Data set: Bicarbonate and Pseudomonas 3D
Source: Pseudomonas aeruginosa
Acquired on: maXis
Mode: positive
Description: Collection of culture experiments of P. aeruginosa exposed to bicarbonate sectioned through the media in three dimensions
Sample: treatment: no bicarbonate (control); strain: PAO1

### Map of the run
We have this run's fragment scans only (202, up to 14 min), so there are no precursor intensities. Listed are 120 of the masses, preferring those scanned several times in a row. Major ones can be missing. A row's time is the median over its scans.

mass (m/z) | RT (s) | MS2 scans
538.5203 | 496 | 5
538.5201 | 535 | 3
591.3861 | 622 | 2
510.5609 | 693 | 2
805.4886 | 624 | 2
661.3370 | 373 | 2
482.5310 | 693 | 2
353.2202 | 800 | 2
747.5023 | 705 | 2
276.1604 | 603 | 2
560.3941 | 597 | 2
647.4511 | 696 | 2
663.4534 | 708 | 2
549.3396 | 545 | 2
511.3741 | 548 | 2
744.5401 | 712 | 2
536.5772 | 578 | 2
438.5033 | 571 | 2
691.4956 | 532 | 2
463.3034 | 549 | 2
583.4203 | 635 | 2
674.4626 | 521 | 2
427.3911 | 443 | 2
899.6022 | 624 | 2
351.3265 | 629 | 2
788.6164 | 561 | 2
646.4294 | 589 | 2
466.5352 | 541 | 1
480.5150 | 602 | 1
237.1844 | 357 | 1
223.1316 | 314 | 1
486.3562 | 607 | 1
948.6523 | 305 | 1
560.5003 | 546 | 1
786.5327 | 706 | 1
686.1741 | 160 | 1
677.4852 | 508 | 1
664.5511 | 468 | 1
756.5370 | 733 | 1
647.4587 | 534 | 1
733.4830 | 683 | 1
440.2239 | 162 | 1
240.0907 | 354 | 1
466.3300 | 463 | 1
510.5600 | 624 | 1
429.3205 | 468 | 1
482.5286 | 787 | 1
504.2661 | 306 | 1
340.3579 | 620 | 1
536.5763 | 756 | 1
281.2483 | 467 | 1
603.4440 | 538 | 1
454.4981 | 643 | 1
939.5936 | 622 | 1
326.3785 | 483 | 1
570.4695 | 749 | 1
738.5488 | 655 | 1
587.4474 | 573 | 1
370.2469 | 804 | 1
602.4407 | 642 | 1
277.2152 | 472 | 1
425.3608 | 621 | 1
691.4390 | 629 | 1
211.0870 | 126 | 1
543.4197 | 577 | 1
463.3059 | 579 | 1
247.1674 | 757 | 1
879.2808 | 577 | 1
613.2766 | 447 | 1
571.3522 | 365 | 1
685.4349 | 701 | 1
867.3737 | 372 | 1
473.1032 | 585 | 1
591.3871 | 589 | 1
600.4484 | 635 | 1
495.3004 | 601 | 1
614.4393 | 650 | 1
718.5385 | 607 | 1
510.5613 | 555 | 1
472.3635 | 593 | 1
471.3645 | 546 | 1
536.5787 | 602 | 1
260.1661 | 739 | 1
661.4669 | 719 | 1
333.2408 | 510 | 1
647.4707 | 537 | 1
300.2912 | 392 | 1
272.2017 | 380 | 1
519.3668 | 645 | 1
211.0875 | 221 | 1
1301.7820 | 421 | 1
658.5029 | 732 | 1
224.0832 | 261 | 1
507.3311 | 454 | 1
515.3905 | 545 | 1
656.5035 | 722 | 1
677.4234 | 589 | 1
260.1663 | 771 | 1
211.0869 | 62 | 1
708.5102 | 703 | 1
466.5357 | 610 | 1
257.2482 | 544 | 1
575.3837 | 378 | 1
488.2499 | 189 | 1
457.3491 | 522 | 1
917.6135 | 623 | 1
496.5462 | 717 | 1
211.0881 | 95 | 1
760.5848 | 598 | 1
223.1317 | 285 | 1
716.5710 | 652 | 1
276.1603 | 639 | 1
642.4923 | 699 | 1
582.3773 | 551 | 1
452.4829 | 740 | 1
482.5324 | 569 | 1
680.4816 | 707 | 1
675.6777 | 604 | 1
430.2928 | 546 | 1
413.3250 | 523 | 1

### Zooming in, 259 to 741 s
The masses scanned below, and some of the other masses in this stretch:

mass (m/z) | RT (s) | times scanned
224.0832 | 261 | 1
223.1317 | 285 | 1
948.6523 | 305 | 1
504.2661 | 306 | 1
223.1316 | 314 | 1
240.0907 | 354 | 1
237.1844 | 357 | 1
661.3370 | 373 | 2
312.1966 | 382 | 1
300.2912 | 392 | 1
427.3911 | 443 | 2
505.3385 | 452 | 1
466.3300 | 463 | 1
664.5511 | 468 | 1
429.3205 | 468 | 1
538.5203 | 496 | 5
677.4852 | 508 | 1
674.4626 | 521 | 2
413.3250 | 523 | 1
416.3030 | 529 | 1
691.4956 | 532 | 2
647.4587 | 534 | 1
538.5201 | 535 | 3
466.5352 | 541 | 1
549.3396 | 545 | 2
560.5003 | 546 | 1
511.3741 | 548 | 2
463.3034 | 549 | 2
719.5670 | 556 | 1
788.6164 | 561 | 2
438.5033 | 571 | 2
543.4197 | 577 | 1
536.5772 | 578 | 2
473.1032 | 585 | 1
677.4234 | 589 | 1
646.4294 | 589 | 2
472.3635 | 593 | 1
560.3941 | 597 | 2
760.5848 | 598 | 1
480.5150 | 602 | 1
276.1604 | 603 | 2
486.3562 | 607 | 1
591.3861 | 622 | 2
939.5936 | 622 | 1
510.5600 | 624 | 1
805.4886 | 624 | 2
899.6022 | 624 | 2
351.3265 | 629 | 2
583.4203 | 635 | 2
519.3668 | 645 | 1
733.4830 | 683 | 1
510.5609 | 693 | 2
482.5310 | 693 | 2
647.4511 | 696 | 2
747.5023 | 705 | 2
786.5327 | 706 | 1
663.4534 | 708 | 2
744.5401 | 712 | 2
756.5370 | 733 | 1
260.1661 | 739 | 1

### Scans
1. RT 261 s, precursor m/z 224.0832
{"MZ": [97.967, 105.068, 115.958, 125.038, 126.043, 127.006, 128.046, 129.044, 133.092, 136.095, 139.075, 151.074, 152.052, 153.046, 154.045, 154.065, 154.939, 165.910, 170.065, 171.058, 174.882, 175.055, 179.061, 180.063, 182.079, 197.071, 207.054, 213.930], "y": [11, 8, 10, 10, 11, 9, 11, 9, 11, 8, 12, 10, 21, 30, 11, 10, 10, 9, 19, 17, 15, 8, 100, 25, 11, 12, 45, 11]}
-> [M+H]+ of C13H9N3O; best candidate, uncertain: phenazine-1-carboxamide, NC(=O)c1cccc2nc3ccccc3nc12. Class: Diazanaphthalenes.
Possible structures for C13H9N3O [M+H]+ (probability):
- 0.51 phenazine-1-carboxamide, NC(=O)c1cccc2nc3ccccc3nc12
- 0.49 other
Assigned peaks:
- 207.054 = C13H7N2O+ loss of NH3
- 197.071 = C12H9N2O+ loss of HCN
- 179.061 = C12H7N2+ loss of CH3NO
- 154.065 = C11H8N+ loss of C2H2N2O
- 129.044 = C8H5N2+ loss of C5H5NO

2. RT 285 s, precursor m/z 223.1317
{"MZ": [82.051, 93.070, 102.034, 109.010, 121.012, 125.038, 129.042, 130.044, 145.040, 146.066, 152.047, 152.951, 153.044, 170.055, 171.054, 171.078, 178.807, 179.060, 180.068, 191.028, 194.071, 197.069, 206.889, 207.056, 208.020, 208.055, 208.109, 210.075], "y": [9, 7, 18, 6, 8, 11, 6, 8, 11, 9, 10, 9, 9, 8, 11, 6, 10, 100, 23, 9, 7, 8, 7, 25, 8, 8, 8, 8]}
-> Fragments with one fitting formula: 93.070 C7H9+. No confident formula. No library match.

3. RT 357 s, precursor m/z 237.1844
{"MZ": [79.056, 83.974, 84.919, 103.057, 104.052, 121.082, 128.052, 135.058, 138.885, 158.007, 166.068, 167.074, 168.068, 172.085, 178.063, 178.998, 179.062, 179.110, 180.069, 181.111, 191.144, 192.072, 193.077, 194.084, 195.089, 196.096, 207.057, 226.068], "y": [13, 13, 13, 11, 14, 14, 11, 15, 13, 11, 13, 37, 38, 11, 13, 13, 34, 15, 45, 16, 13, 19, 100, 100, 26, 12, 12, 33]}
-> Best ion formula, uncertain: C15H25O2+. Some main peaks are unassigned, so the spectrum may be mixed.

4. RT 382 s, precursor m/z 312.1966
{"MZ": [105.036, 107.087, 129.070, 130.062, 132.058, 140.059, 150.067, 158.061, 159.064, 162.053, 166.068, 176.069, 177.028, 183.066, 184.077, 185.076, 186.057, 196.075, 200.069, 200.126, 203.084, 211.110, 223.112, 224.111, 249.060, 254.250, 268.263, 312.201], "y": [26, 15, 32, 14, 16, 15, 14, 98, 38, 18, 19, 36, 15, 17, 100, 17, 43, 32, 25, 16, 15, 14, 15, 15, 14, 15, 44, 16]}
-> Fragments with one fitting formula: 129.070 C10H9+. No confident formula. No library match.

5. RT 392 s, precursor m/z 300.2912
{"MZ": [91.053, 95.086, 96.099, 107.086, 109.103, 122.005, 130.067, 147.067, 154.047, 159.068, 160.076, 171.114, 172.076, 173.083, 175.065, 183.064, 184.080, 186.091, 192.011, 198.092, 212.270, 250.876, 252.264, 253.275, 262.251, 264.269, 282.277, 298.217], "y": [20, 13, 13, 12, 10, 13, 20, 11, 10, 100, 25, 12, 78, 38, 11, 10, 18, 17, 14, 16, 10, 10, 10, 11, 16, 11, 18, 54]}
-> Best ion formula, uncertain: C18H38NO2+. Some main peaks are unassigned, so the spectrum may be mixed.

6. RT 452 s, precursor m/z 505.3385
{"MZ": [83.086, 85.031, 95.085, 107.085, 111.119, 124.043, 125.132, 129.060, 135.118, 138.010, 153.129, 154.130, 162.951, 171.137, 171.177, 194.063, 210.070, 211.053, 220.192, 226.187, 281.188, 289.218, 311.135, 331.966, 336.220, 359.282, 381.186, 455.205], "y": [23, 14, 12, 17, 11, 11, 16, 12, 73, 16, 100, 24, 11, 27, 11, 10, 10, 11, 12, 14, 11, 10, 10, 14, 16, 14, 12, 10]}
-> The ion is C26H49O9+. Some main peaks are unassigned, so the spectrum may be mixed.

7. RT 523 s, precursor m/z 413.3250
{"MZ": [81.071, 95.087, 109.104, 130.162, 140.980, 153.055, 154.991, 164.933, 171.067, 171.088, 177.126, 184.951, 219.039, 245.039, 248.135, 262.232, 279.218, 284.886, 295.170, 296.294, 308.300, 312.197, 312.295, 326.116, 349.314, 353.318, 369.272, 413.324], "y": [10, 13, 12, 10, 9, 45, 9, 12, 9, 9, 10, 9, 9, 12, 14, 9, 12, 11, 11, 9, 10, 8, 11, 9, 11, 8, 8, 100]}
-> Fragments with one fitting formula: 81.071 C6H9+. No confident formula. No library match.

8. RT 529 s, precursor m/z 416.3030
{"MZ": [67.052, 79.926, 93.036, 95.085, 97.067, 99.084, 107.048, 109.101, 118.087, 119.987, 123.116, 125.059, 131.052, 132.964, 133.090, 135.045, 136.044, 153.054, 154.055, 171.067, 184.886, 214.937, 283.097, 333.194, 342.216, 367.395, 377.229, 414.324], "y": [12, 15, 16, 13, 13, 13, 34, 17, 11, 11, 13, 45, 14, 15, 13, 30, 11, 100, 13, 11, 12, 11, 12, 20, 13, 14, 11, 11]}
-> Fragments with one fitting formula: 123.116 C9H15+, 118.087 C5H12NO2+, 109.101 C8H13+. No confident formula. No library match.

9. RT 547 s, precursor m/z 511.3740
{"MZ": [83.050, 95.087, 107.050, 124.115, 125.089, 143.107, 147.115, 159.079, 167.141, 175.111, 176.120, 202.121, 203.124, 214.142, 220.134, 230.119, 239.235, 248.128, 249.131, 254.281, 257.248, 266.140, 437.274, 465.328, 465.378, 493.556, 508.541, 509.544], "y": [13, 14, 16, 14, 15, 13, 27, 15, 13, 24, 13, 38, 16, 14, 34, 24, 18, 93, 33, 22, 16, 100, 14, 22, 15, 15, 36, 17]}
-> Fragments with one fitting formula: 143.107 C8H15O2+, 107.050 C7H7O+, 83.050 C5H7O+. No confident formula. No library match.

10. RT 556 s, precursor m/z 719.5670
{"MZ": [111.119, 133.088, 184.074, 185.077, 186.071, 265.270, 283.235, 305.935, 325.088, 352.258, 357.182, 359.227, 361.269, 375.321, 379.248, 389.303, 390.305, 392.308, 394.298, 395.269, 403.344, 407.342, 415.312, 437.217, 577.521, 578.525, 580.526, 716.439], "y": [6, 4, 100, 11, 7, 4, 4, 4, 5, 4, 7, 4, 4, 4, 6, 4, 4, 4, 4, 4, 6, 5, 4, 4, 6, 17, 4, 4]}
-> A weak lead: SM 34:1;O3, C39H79N2O7P, [M+H]+.
Assigned peaks:
- 580.526 = C36H70NO4+
- 578.525 = C33H73NO4P+
- 407.342 = C21H48N2O3P+
- 359.227 = C14H36N2O6P+
- 184.074 = C5H15NO4P+

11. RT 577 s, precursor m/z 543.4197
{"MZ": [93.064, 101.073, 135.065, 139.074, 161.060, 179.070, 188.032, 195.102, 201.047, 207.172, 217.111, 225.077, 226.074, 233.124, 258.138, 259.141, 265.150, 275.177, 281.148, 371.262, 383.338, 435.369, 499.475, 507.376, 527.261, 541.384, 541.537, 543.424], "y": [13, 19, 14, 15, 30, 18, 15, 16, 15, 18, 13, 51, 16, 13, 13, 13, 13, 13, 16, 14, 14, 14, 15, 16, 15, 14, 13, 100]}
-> No confident formula. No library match.

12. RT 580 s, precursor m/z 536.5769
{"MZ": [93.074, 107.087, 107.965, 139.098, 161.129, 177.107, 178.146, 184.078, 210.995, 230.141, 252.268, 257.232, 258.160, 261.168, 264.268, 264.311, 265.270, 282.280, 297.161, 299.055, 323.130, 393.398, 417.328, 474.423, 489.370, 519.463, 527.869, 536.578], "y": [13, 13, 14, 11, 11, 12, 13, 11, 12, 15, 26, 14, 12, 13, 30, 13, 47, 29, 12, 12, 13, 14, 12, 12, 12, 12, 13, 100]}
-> Best ion formula, uncertain: C36H74NO+. A better scan would help confirm this. Some main peaks are unassigned, so the spectrum may be mixed.

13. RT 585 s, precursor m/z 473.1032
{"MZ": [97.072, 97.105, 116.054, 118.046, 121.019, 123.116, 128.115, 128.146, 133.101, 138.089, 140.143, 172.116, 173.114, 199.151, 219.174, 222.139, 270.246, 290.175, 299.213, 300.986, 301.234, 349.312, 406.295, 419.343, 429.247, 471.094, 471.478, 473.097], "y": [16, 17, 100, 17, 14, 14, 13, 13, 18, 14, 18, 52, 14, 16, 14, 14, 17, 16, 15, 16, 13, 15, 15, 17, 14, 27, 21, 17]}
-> Fragments with one fitting formula: 140.143 C9H18N+, 133.101 C10H13+. No confident formula. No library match.

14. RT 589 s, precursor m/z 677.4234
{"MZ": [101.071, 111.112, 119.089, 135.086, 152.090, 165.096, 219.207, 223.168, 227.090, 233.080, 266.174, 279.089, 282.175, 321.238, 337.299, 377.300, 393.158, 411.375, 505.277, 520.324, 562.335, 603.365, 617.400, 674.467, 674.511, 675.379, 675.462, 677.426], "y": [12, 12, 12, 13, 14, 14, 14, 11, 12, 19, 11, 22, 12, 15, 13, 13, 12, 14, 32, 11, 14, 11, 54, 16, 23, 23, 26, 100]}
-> Mass differences fit C2H4O2 to 617.400. Fragments with one fitting formula: 101.071 C4H9N2O+. No confident formula. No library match.

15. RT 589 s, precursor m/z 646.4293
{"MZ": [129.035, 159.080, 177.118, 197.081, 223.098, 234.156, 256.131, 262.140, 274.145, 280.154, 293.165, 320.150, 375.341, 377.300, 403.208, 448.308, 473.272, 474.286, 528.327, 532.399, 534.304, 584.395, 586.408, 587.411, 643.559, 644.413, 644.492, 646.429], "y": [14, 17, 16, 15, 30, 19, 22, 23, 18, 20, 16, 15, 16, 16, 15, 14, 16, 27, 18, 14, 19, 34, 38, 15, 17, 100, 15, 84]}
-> Mass differences fit C2H4O2 to 586.408. No confident formula. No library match.

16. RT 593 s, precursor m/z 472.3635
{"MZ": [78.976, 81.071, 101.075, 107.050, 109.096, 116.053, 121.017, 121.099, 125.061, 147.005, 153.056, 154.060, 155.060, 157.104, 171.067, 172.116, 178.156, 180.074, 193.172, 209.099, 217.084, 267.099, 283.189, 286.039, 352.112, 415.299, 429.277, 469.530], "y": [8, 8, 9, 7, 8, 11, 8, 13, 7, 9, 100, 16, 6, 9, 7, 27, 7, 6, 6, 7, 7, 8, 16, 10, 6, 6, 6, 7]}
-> Best ion formula, uncertain: C26H50NO6+.
Assigned peaks:
- 283.189 = C16H27O4+
- 217.084 = C13H13O3+
- 153.056 = C8H9O3+
- 125.061 = C7H9O2+
- 107.050 = C7H7O+
- 81.071 = C6H9+

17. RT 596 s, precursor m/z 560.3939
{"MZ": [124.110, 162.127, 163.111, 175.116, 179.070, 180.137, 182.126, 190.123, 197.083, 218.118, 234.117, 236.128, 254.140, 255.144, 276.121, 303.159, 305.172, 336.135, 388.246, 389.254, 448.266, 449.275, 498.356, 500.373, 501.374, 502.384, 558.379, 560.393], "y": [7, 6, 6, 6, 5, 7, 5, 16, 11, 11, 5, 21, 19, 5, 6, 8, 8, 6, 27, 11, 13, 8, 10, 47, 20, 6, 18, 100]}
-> C31H55NNaO6+; most likely C31H55NO6 as [M+Na]+. No structure assigned.
Assigned peaks:
- 560.393 = C31H55NNaO6+ (precursor)
- 502.384 = C29H53NNaO4+ loss of C2H2O2
- 449.275 = C23H40NNaO6+•
- 448.266 = C23H39NNaO6+
- 389.254 = C21H36NNaO4+•
- 388.246 = C21H35NNaO4+
- 303.159 = C18H23O4+
- 254.140 = C13H20NO4+
- 236.128 = C13H18NO3+
- 218.118 = C13H16NO2+
- 197.083 = C13H11NO+•
- 190.123 = C12H16NO+
- 179.070 = C10H11O3+
- 163.111 = C11H15O+
- 162.127 = C11H16N+
- 124.110 = C6H15NNa+

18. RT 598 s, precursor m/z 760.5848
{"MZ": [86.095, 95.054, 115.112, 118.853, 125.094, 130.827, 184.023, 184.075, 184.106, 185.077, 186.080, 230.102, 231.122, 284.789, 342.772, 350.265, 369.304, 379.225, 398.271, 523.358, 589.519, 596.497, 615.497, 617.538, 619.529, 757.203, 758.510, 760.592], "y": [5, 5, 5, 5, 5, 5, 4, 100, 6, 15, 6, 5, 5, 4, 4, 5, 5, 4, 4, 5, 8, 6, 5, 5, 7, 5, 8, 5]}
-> Likely the lipid PC 34:1 (C42H82NO8P, [M+H]+).
Assigned peaks:
- 760.592 = C42H83NO8P+ (precursor)
- 619.529 = C39H71O5+
- 615.497 = C39H67O5+
- 589.519 = C38H69O4+
- 398.271 = C25H36NO3+
- 231.122 = C11H19O5+
- 230.102 = C10H16NO5+
- 184.075 = C12H10NO+
- 184.023 = C7H6NO5+
- 115.112 = C7H15O+
- 86.095 = C5H12N+

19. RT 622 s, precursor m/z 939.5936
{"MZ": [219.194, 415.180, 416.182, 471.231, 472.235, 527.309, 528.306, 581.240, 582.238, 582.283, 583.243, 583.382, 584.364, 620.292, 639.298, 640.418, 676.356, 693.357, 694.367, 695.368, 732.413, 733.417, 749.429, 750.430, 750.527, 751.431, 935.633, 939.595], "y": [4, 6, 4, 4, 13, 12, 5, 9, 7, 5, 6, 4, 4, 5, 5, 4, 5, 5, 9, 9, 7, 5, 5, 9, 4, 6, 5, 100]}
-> Best ion formula, uncertain: C56H84NaO10+. The call may need more than this one scan.
Possible structures for C56H84O10 [M+Na]+ (probability):
- 0.20 CC(C)(C)c1cc(CCC(=O)OCC(CO)(COC(=O)CCc2cc(C(C)(C)C)c(O)c(C(C)(C)C)c2)COC(=O)CCc2cc(C(C)(C)C)c(O)c(C(C)(C)C)c2)cc(C(C)(C)C)c1O
- 0.03 COCC(COC(=O)CCc1cc(C(C)C)c(O)c(C(C)(C)C)c1)(COC(=O)CCc1cc(C(C)(C)C)c(O)c(C(C)(C)C)c1)COC(=O)CCc1cc(C(C)(C)C)c(O)c(C(C)(C)C)c1
- 0.77 other
Assigned peaks:
- 749.429 = C44H61O10+
- 620.292 = C34H45NaO9+•
- 581.240 = C32H37O10+
- 527.309 = C33H44NaO4+
- 219.194 = C12H27O3+

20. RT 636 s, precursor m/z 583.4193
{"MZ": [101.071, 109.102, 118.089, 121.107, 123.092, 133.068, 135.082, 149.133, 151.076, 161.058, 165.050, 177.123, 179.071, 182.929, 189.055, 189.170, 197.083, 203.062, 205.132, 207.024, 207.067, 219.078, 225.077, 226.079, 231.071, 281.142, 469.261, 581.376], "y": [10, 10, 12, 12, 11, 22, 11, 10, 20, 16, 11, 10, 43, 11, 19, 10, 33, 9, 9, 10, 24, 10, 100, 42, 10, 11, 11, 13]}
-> Best ion formula, uncertain: C33H59O8+. This ion alone may not settle the call.

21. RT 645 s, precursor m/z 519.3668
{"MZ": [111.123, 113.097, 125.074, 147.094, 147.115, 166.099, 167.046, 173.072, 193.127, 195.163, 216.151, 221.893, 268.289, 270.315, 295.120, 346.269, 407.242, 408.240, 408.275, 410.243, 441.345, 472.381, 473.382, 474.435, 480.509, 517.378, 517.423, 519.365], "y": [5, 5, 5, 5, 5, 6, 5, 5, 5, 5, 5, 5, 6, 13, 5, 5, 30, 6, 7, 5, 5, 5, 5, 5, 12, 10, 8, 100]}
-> Fragments with one fitting formula: 113.097 C7H13O+. No confident formula. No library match.

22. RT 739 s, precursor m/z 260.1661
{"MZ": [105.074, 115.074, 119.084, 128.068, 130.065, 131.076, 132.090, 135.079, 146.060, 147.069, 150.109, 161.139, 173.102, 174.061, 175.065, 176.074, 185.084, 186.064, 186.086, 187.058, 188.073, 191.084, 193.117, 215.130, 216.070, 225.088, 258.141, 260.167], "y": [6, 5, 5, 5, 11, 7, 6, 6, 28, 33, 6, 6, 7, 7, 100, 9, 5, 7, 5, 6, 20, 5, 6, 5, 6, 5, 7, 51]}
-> Fragments with one fitting formula: 130.065 C9H8N+. No confident formula. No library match.

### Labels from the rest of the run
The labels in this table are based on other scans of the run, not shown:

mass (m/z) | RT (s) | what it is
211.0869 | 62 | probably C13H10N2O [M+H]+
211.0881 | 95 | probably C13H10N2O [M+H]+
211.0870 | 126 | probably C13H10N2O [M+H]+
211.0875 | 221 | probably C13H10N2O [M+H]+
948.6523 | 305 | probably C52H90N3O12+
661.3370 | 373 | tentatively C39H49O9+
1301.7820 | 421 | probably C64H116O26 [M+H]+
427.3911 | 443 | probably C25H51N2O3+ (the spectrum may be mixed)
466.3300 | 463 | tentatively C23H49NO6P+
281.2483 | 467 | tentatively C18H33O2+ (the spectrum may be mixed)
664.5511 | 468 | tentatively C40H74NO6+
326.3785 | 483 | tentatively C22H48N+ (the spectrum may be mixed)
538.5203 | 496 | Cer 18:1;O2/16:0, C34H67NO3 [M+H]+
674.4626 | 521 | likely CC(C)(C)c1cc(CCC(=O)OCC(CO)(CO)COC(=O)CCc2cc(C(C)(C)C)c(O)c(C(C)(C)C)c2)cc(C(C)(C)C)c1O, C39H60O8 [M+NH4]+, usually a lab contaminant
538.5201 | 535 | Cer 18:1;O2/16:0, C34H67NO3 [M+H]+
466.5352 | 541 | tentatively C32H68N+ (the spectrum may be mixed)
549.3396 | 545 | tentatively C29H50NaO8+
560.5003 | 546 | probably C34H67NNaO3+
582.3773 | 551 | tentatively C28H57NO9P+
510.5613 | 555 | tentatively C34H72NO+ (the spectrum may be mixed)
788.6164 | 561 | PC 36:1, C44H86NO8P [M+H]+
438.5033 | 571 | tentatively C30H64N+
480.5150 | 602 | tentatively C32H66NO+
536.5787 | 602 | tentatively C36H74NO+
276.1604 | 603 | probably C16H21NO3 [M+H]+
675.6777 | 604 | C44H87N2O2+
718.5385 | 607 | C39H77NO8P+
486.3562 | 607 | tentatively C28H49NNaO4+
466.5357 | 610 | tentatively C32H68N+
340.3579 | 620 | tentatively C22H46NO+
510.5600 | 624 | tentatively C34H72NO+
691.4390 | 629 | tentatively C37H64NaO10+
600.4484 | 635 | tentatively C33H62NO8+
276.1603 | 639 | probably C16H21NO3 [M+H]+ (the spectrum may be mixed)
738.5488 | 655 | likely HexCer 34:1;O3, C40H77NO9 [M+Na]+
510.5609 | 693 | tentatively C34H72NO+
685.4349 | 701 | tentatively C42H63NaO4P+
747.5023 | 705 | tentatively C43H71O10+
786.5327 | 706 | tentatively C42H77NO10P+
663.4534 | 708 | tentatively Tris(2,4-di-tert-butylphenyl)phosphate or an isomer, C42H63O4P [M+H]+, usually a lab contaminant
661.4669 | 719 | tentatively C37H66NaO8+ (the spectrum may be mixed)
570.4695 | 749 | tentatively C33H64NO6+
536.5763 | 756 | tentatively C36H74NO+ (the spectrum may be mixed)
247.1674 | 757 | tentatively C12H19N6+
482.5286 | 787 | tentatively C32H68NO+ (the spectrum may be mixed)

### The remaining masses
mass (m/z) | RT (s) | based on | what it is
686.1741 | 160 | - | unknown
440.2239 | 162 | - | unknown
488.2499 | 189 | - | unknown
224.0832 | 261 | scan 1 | tentatively phenazine-1-carboxamide, C13H9N3O [M+H]+
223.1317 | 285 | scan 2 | unknown
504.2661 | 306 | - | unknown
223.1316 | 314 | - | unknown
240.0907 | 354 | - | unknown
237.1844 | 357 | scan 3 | tentatively C15H25O2+ (the spectrum may be mixed)
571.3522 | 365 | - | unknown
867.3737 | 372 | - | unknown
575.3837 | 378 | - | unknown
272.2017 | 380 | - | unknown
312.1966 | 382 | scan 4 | unknown
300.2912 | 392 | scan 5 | tentatively C18H38NO2+ (the spectrum may be mixed)
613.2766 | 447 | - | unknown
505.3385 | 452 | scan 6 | probably C26H49O9+ (the spectrum may be mixed)
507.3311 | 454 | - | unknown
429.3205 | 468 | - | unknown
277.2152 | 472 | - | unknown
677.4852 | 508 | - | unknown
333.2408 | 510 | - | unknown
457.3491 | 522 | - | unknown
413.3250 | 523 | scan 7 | unknown
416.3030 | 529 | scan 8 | unknown
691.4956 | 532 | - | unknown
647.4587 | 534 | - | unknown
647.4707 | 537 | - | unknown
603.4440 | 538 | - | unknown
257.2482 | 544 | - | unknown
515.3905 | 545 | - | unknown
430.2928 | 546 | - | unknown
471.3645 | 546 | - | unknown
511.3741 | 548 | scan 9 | unknown
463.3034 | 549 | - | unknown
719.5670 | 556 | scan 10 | tentatively SM 34:1;O3, C39H79N2O7P [M+H]+
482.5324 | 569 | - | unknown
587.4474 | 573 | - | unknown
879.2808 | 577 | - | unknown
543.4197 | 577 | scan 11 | unknown
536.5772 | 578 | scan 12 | tentatively C36H74NO+ (the spectrum may be mixed)
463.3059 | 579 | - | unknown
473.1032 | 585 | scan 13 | unknown
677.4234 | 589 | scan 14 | unknown
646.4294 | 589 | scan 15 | unknown
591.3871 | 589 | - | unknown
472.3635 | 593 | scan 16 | tentatively C26H50NO6+
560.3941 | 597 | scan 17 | probably C31H55NO6 [M+Na]+
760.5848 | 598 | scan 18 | likely PC 34:1, C42H82NO8P [M+H]+
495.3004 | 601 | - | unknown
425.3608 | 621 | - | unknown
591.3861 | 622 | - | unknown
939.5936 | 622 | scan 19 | tentatively C56H84NaO10+
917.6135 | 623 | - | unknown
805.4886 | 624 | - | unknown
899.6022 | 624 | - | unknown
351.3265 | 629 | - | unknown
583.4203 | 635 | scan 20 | tentatively C33H59O8+
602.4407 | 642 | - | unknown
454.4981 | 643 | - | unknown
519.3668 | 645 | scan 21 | unknown
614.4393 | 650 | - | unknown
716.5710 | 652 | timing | probably [M+H]+ of the molecule that gives 738.5488 (likely HexCer 34:1;O3)
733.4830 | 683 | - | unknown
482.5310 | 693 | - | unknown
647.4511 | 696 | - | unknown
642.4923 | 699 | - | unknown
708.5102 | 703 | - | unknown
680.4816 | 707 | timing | probably [M+NH4]+ of the molecule that gives 663.4534 (tentatively Tris(2,4-di-tert-butylphenyl)phosphate or an isomer), usually a lab contaminant
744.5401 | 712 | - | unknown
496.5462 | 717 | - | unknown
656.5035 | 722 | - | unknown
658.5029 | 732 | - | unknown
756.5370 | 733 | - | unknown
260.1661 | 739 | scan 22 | unknown
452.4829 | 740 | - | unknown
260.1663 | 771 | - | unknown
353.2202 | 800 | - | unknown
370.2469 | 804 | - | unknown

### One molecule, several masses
- At 655 s, 2 masses probably come from one molecule, likely HexCer 34:1;O3 (C40H77NO9): 738.5488 [M+Na]+ and 716.5710 [M+H]+.
- At 708 s, 2 masses probably come from one molecule, tentatively Tris(2,4-di-tert-butylphenyl)phosphate or an isomer (C42H63O4P), usually a lab contaminant: 663.4534 [M+H]+ and 680.4816 [M+NH4]+.